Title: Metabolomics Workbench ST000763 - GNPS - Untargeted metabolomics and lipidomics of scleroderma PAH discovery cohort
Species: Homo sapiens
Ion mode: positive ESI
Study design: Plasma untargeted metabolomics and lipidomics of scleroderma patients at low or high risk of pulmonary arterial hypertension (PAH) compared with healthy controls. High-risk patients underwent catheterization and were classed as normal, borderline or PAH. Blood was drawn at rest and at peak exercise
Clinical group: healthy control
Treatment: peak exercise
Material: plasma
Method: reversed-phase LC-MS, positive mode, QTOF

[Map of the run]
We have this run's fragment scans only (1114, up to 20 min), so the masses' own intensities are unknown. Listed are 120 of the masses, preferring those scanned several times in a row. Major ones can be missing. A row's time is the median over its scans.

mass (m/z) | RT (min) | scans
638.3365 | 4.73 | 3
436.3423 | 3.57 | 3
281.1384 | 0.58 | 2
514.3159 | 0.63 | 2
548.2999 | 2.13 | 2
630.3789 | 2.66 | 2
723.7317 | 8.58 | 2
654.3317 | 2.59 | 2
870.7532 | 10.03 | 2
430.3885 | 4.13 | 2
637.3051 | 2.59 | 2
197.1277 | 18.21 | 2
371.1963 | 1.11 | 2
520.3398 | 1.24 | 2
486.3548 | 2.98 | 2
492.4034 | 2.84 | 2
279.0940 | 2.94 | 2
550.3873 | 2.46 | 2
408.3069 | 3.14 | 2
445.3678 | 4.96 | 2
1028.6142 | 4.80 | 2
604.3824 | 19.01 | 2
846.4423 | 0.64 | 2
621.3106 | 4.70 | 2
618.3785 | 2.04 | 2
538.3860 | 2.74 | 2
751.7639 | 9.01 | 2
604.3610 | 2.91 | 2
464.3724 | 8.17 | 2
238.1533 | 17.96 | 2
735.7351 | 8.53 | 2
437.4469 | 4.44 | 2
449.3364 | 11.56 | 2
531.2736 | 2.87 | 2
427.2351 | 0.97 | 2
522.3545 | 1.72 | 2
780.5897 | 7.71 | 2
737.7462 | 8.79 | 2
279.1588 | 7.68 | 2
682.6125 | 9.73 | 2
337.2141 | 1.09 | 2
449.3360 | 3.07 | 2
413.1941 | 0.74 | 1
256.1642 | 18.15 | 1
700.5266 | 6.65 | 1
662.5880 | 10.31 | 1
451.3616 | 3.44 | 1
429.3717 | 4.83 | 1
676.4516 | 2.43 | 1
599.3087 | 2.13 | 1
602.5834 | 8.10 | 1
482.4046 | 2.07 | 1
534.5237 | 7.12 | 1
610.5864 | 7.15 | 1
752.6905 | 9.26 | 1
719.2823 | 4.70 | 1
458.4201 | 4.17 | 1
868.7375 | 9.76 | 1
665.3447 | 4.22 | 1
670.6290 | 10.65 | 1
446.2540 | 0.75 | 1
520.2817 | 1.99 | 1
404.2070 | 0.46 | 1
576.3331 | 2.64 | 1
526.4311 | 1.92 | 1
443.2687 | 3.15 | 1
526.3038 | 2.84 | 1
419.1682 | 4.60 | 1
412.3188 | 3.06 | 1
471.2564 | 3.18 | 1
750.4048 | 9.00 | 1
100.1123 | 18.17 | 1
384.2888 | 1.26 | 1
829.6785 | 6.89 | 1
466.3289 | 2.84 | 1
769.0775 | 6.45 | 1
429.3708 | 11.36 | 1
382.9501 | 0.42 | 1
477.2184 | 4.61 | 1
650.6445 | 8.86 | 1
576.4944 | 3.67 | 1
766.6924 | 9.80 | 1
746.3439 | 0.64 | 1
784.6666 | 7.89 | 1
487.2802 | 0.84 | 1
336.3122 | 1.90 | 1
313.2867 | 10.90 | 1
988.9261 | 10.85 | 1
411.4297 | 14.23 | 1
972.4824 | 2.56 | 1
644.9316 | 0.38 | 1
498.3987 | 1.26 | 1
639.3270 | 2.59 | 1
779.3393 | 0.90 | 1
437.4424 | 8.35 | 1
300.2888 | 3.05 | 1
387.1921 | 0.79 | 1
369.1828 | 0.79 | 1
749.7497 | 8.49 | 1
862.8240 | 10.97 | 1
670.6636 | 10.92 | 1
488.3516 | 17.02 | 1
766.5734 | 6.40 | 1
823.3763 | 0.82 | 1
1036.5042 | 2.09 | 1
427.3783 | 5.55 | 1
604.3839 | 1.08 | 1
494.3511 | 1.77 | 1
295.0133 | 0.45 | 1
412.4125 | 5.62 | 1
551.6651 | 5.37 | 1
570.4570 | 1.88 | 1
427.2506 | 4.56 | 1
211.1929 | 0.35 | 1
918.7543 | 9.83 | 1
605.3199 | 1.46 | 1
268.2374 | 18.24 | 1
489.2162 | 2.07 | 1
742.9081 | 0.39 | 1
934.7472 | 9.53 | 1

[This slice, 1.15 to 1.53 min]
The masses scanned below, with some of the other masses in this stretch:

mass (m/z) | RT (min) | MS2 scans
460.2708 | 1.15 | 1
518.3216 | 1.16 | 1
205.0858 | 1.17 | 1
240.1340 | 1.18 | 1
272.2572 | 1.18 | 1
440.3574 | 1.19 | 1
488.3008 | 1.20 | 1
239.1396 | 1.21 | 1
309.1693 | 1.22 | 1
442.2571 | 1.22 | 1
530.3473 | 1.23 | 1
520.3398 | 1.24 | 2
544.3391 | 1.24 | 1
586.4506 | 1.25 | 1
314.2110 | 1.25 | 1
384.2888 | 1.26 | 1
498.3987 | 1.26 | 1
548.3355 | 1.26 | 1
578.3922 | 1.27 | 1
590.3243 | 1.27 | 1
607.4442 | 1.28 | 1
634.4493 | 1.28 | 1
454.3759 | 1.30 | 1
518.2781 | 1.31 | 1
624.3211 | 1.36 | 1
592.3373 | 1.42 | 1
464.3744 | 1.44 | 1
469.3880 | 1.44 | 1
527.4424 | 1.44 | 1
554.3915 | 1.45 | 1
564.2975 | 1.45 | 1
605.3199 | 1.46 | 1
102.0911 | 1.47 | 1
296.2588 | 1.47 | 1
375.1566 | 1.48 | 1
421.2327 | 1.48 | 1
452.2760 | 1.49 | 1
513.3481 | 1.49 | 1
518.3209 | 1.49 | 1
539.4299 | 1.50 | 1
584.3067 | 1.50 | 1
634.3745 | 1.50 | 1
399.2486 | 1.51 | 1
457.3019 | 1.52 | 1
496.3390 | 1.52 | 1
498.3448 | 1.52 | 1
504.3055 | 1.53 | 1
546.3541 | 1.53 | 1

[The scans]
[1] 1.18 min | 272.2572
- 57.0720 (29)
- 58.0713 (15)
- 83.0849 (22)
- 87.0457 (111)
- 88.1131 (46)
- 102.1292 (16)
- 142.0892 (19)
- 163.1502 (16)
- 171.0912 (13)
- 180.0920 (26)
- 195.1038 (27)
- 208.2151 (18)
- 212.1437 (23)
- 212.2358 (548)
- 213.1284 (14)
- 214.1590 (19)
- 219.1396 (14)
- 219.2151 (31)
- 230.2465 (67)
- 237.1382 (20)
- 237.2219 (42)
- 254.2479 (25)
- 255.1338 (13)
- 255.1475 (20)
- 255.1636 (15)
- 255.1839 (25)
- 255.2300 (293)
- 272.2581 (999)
Ion formula probably C16H34NO2+. This scan alone may not settle the call.

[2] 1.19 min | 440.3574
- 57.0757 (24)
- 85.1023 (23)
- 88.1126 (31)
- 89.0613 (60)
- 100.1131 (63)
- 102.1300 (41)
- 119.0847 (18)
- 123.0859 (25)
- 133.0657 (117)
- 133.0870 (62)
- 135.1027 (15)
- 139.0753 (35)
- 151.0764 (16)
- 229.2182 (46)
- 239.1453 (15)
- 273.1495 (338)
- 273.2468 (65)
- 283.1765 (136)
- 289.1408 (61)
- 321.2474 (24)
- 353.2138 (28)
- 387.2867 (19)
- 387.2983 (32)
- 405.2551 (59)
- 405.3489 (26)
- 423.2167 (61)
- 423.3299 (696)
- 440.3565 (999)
Tentatively CCCCCCCCCCOCCOCCOCCOCCOCCOCCO or a related isomer (C22H46O7, [M+NH4]+). Estimated probability 0.55.
Peaks:
  m/z 133.0657 C9H9O+
  m/z 133.0870 C6H13O3+
  m/z 139.0753 C8H11O2+
  m/z 229.2182 C14H29O2+
  m/z 283.1765 C12H27O7+
  m/z 423.3299 C22H47O7+ loss of NH3
  m/z 440.3565 C22H50NO7+ precursor

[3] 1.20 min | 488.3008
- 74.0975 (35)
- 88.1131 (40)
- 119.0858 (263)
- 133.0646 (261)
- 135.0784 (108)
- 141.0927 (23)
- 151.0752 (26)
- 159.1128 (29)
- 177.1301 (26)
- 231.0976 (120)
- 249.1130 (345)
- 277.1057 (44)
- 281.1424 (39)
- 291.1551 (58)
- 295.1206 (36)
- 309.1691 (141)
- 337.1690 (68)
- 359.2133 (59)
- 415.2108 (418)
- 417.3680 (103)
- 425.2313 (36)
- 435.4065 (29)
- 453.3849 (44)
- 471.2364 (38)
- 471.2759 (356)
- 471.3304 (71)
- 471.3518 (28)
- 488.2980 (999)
Precursor loses NH3 to 471.2759. By mass alone: 119.0858 C9H11+, 88.1131 C5H14N+, 74.0975 C4H12N+.

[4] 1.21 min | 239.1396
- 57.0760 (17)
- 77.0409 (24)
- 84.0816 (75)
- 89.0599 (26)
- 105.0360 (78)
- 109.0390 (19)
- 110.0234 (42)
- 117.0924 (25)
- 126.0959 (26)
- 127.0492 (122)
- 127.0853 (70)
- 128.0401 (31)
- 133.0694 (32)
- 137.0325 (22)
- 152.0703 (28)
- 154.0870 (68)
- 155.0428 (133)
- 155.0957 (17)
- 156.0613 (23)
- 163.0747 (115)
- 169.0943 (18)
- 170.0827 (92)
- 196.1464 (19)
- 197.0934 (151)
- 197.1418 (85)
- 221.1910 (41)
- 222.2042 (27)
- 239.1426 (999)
Precursor loses C3H6 to 197.0934. By mass alone: 154.0870 C8H12NO2+, 110.0234 C5H4NO2+, 89.0599 C4H9O2+, 84.0816 C5H10N+.

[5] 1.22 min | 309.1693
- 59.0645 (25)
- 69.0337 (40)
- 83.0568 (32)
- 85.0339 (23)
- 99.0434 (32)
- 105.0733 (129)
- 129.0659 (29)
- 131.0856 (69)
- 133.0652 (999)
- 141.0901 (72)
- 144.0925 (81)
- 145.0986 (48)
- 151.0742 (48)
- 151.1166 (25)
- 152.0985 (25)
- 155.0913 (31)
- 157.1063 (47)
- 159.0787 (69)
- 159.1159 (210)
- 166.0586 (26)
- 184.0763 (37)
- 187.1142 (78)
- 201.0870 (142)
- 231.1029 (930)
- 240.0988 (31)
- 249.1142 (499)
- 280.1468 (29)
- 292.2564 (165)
Ion formula probably C17H25O5+. This scan alone may not settle the call. Estimated probability 0.73.
Peaks:
  m/z 131.0856 C10H11+
  m/z 133.0652 C9H9O+
  m/z 231.1029 C14H15O3+
  m/z 249.1142 C14H17O4+ loss of C3H8O

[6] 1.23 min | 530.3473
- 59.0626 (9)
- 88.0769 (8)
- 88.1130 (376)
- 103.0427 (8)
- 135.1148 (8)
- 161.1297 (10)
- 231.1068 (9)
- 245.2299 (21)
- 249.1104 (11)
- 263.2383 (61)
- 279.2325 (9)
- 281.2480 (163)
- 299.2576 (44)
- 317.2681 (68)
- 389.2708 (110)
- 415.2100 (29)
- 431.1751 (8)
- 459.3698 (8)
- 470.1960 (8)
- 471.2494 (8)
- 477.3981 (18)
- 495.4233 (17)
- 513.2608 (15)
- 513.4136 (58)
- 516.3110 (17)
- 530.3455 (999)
Formula candidates: C31H48NO6+, score 0.58. Under C31H48NO6+: fragment formulas: 415.2100 C24H31O6+, 389.2708 C24H37O4+, 317.2681 C18H37O4+, 299.2576 C18H35O3+, 281.2480 C18H33O2+, 263.2383 C18H31O+, 88.1130 C5H14N+.

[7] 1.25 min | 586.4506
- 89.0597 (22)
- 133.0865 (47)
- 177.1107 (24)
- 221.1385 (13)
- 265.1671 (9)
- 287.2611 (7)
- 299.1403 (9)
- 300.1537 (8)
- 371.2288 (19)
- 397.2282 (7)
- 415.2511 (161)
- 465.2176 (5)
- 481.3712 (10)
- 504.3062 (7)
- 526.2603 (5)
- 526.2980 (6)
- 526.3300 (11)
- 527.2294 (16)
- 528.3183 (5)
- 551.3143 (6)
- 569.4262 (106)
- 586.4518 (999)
Precursor loses NH3 to 569.4262. By mass alone: 133.0865 C6H13O3+, 89.0597 C4H9O2+.

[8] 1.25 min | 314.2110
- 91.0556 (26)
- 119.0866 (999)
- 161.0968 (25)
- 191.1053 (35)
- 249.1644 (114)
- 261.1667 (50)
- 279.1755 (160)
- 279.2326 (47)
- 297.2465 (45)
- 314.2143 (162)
Likely formula C20H24O2 ([M+NH4]+, ion C20H28NO2+). Estimated probability 0.79.
Peaks:
  m/z 119.0866 C9H11+
  m/z 249.1644 C19H21+
  m/z 279.1755 C20H23O+ loss of H2O + NH3
  m/z 314.2143 C20H28NO2+ precursor

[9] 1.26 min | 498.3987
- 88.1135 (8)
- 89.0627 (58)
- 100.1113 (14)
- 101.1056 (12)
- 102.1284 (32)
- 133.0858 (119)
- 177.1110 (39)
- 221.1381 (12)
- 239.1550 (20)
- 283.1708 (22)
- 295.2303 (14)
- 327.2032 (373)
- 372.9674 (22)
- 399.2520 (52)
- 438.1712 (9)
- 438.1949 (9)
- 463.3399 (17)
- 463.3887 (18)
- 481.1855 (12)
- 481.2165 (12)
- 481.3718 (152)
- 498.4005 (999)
Likely formula C25H52O8 ([M+NH4]+, ion C25H56NO8+). Estimated probability 0.96.
Peaks:
  m/z 133.0858 C6H13O3+
  m/z 327.2032 C14H31O8+
  m/z 481.3718 C25H53O8+ loss of NH3
  m/z 498.4005 C25H56NO8+ precursor

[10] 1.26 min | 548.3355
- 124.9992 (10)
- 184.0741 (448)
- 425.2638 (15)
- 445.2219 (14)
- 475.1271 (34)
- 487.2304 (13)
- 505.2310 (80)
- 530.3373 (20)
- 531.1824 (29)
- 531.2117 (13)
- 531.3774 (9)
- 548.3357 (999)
Ion formula probably C27H51NO8P+. Estimated probability 0.82.
Peaks:
  m/z 184.0741 C5H15NO4P+
  m/z 548.3357 C27H51NO8P+ precursor

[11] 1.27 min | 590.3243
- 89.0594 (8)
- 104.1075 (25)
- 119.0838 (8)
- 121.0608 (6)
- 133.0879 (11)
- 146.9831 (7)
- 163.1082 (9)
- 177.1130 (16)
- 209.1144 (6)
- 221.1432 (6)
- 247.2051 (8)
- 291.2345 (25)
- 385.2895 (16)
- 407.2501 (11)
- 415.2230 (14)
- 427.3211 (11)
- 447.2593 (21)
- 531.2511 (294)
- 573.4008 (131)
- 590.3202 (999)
Likely the lipid LPC 22:6 (C30H50NO7P, [M+Na]+). Estimated probability 0.72.
Peaks:
  m/z 104.1075 C5H14NO+
  m/z 531.2511 C27H41NaO7P+ loss of C3H9N
  m/z 590.3202 C30H50NNaO7P+ precursor

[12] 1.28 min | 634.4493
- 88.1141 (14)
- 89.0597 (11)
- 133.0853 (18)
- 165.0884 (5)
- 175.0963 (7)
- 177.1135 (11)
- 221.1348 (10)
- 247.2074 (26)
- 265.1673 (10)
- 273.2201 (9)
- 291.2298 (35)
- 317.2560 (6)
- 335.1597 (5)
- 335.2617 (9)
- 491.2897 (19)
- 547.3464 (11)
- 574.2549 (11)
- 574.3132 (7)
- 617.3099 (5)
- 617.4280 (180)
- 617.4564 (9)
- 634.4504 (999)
[M+NH4]+ of C33H60O10; best candidate, uncertain: Nonoxynol-9, CCCCCCCCCc1ccc(OCCOCCOCCOCCOCCOCCOCCOCCOCCO)cc1. Estimated probability 0.64. Class: Phenol ethers.
Chance of each structure for C33H60O10 [M+NH4]+:
  64% Nonoxynol-9, CCCCCCCCCc1ccc(OCCOCCOCCOCCOCCOCCOCCOCCOCCO)cc1
  7% CCC(C)CCC(CC)c1ccc(OCCOCCOCCOCCOCCOCCOCCOCCOCCO)cc1
  6% CCC(C)CC(C)(CC)c1ccc(OCCOCCOCCOCCOCCOCCOCCOCCOCCO)cc1
  4% CCCCCCC(C)(C)c1ccc(OCCOCCOCCOCCOCCOCCOCCOCCOCCO)cc1
  19% other
Peaks:
  m/z 89.0597 C4H9O2+
  m/z 133.0853 C6H13O3+
  m/z 177.1135 C8H17O4+
  m/z 247.2074 C17H27O+
  m/z 547.3464 C28H51O10+ loss of C5H13N
  m/z 617.4280 C33H61O10+ loss of NH3
  m/z 634.4504 C33H64NO10+ precursor

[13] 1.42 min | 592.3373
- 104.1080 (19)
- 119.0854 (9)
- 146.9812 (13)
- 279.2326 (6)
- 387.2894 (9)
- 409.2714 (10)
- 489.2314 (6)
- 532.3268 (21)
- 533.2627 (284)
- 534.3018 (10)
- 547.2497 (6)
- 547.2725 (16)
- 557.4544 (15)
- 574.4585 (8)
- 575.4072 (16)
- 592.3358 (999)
Likely the lipid LPC 22:5 (C30H52NO7P, [M+Na]+). Estimated probability 0.71.
Peaks:
  m/z 104.1080 C5H14NO+
  m/z 146.9812 C2H5NaO4P+
  m/z 533.2627 C27H43NaO7P+ loss of C3H9N
  m/z 592.3358 C30H52NNaO7P+ precursor

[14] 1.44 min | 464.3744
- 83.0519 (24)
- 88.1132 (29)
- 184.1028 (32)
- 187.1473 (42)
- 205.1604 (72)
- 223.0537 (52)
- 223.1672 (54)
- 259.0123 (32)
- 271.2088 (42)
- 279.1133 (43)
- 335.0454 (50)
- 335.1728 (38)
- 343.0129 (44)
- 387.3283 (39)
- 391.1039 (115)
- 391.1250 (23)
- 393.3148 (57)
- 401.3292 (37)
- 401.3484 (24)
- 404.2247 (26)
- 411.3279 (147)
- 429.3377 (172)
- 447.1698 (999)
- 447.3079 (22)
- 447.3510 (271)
Ion formula probably C28H50NO4+. This scan alone may not settle the call.

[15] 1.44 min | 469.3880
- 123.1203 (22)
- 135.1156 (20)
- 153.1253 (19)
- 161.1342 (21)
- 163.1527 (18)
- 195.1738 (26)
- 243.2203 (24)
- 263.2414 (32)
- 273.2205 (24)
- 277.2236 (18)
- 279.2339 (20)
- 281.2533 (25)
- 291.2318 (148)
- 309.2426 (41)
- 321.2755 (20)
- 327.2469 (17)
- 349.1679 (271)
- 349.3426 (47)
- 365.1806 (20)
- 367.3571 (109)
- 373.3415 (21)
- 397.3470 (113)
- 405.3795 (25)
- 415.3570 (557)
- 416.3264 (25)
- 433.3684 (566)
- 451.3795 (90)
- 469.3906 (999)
Likely formula C28H52O5 ([M+H]+, ion C28H53O5+). Estimated probability 0.85.
Peaks:
  m/z 195.1738 C13H23O+
  m/z 309.2426 C19H33O3+
  m/z 367.3571 C24H47O2+
  m/z 397.3470 C28H45O+
  m/z 415.3570 C28H47O2+ loss of 3 H2O
  m/z 433.3684 C28H49O3+ loss of 2 H2O
  m/z 451.3795 C28H51O4+ loss of H2O
  m/z 469.3906 C28H53O5+ precursor

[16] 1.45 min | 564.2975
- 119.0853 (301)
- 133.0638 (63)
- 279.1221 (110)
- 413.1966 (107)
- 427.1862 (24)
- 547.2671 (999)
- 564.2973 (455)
Ion formula probably C33H42NO7+. Estimated probability 0.57.
Peaks:
  m/z 119.0853 C9H11+
  m/z 279.1221 C15H19O5+
  m/z 413.1966 C24H29O6+
  m/z 547.2671 C33H39O7+ loss of NH3
  m/z 564.2973 C33H42NO7+ precursor

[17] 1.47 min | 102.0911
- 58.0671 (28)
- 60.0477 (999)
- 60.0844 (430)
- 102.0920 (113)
Ion formula probably C5H12NO+.

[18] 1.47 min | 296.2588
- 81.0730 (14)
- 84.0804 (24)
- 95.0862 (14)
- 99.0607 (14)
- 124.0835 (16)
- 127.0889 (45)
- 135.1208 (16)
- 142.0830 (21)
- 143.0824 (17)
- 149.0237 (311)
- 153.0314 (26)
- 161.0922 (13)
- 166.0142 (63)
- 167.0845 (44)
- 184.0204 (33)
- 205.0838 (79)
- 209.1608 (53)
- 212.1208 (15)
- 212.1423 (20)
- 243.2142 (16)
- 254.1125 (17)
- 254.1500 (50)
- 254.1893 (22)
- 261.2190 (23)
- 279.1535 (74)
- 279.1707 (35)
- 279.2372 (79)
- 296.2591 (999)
Ion formula probably C18H34NO2+. This scan alone may not settle the call.

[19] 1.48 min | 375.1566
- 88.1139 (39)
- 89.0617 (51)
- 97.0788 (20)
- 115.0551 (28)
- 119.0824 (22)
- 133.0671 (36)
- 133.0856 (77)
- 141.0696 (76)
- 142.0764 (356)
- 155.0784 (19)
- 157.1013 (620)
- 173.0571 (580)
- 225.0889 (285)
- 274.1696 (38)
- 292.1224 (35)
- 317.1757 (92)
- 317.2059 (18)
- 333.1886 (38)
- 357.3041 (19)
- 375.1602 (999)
Likely formula C22H24O4 ([M+Na]+, ion C22H24NaO4+). Estimated probability 0.76.
Peaks:
  m/z 115.0551 C9H7+
  m/z 141.0696 C11H9+
  m/z 157.1013 C12H13+
  m/z 173.0571 C9H10NaO2+
  m/z 225.0889 C13H14NaO2+
  m/z 375.1602 C22H24NaO4+ precursor

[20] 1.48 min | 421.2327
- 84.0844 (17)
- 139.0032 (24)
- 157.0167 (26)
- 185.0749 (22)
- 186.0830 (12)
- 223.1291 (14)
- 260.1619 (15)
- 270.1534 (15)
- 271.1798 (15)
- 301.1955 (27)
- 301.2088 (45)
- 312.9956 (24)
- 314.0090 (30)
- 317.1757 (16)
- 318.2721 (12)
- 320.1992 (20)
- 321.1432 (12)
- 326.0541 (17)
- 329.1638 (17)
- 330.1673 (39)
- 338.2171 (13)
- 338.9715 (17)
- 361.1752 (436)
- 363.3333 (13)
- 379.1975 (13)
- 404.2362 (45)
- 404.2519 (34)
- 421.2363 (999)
Tentatively Tri(butoxyethyl)phosphate, CCCCOCCOP(=O)(OCCOCCCC)OCCOCCCC or a related isomer (C18H39O7P, [M+Na]+). This ion alone may not settle the call. Estimated probability 0.56.
Peaks:
  m/z 361.1752 C15H31NaO6P+ loss of C3H8O
  m/z 421.2363 C18H39NaO7P+ precursor

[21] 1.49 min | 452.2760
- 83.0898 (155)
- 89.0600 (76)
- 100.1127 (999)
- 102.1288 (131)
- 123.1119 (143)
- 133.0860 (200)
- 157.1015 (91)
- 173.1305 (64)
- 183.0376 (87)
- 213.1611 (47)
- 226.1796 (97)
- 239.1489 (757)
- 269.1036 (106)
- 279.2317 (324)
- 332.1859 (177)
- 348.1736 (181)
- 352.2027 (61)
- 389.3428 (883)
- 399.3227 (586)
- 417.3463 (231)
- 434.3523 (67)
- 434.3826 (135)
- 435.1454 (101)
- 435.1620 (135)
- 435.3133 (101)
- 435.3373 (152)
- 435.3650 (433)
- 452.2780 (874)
Ion formula probably C21H43NO7P+. The call may need more than this one scan.

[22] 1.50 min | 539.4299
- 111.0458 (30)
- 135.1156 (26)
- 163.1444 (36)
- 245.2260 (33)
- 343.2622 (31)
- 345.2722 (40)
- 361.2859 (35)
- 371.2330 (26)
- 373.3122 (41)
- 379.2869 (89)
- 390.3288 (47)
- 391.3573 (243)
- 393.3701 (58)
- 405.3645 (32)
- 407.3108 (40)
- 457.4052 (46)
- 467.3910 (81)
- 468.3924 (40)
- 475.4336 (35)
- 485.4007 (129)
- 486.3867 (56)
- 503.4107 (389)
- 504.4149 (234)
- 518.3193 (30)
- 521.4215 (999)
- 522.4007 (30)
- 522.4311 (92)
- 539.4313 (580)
Likely formula C32H58O6 ([M+H]+, ion C32H59O6+). Estimated probability 0.71.
Chance of each structure for C32H58O6 [M+H]+:
  11% 13,20-dioxodotriacontanedioic acid, O=C(O)CCCCCCCCCCCC(=O)CCCCCCC(=O)CCCCCCCCCCCC(=O)O
  89% other
Peaks:
  m/z 379.2869 C23H39O4+
  m/z 391.3573 C26H47O2+
  m/z 457.4052 C31H53O2+
  m/z 467.3910 C32H51O2+
  m/z 485.4007 C32H53O3+ loss of 3 H2O
  m/z 503.4107 C32H55O4+ loss of 2 H2O
  m/z 521.4215 C32H57O5+ loss of H2O
  m/z 539.4313 C32H59O6+ precursor

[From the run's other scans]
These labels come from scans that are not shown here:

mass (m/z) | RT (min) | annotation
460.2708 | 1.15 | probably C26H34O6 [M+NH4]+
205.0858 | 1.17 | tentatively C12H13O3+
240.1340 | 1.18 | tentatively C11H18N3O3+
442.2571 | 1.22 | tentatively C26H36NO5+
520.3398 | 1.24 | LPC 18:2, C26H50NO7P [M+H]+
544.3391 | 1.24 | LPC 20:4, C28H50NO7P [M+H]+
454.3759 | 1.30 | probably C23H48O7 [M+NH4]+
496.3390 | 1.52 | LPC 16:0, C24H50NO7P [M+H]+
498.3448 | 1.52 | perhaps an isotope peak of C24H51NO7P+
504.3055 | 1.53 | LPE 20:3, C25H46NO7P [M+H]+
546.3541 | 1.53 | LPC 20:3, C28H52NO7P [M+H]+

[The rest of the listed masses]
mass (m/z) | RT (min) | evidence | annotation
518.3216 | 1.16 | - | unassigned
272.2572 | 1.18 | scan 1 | tentatively C16H34NO2+
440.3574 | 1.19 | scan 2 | tentatively CCCCCCCCCCOCCOCCOCCOCCOCCOCCO or an isomer, C22H46O7 [M+NH4]+, usually a lab contaminant
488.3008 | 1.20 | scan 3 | unassigned
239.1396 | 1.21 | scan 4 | unassigned
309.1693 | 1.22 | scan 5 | tentatively C17H25O5+
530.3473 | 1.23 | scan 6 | unassigned
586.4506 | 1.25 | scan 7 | unassigned
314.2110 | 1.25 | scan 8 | probably C20H24O2 [M+NH4]+
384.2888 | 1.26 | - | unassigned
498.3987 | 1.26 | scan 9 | probably C25H52O8 [M+NH4]+
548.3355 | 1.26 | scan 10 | tentatively C27H51NO8P+
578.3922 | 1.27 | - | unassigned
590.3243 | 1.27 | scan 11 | likely LPC 22:6, C30H50NO7P [M+Na]+
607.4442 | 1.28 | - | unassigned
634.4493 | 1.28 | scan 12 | tentatively Nonoxynol-9, C33H60O10 [M+NH4]+, usually a lab contaminant
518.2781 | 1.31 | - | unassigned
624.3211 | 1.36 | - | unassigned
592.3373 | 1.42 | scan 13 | likely LPC 22:5, C30H52NO7P [M+Na]+
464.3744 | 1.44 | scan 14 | tentatively C28H50NO4+
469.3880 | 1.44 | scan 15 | probably C28H52O5 [M+H]+
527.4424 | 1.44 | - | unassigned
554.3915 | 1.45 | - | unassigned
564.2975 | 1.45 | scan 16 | tentatively C33H42NO7+
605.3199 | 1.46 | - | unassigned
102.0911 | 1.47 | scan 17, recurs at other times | tentatively C5H12NO+ (perhaps background, or a peak's tail)
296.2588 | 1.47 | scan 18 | tentatively C18H34NO2+
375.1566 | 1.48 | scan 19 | probably C22H24O4 [M+Na]+
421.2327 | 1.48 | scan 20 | tentatively Tri(butoxyethyl)phosphate or an isomer, C18H39O7P [M+Na]+, usually a lab contaminant
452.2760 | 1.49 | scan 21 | tentatively C21H43NO7P+
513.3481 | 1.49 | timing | probably [M+2Na-H]+ of the molecule that gives 469.3880 (C28H52O5)
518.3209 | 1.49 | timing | probably [M+Na]+ of the molecule that gives 496.3390 (LPC 16:0)
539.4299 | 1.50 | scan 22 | probably C32H58O6 [M+H]+
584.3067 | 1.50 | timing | probably [M+K]+ of the molecule that gives 546.3541 (LPC 20:3)
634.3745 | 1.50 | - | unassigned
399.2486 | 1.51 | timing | probably [M+H]+ of the molecule that gives 421.2327 (tentatively Tri(butoxyethyl)phosphate or an isomer), usually a lab contaminant
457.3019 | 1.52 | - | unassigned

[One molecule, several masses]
- At 1.44 min, 2 masses probably come from one molecule, C28H52O5: 469.3880 [M+H]+ and 513.3481 [M+2Na-H]+.
- At 1.48 min, 2 masses probably come from one molecule, tentatively Tri(butoxyethyl)phosphate or an isomer (C18H39O7P), usually a lab contaminant: 421.2327 [M+Na]+ and 399.2486 [M+H]+.
- At 1.52 min, 2 masses probably come from one molecule, LPC 16:0 (C24H50NO7P): 496.3390 [M+H]+ and 518.3209 [M+Na]+.
- At 1.53 min, 2 masses probably come from one molecule, LPC 20:3 (C28H52NO7P): 546.3541 [M+H]+ and 584.3067 [M+K]+.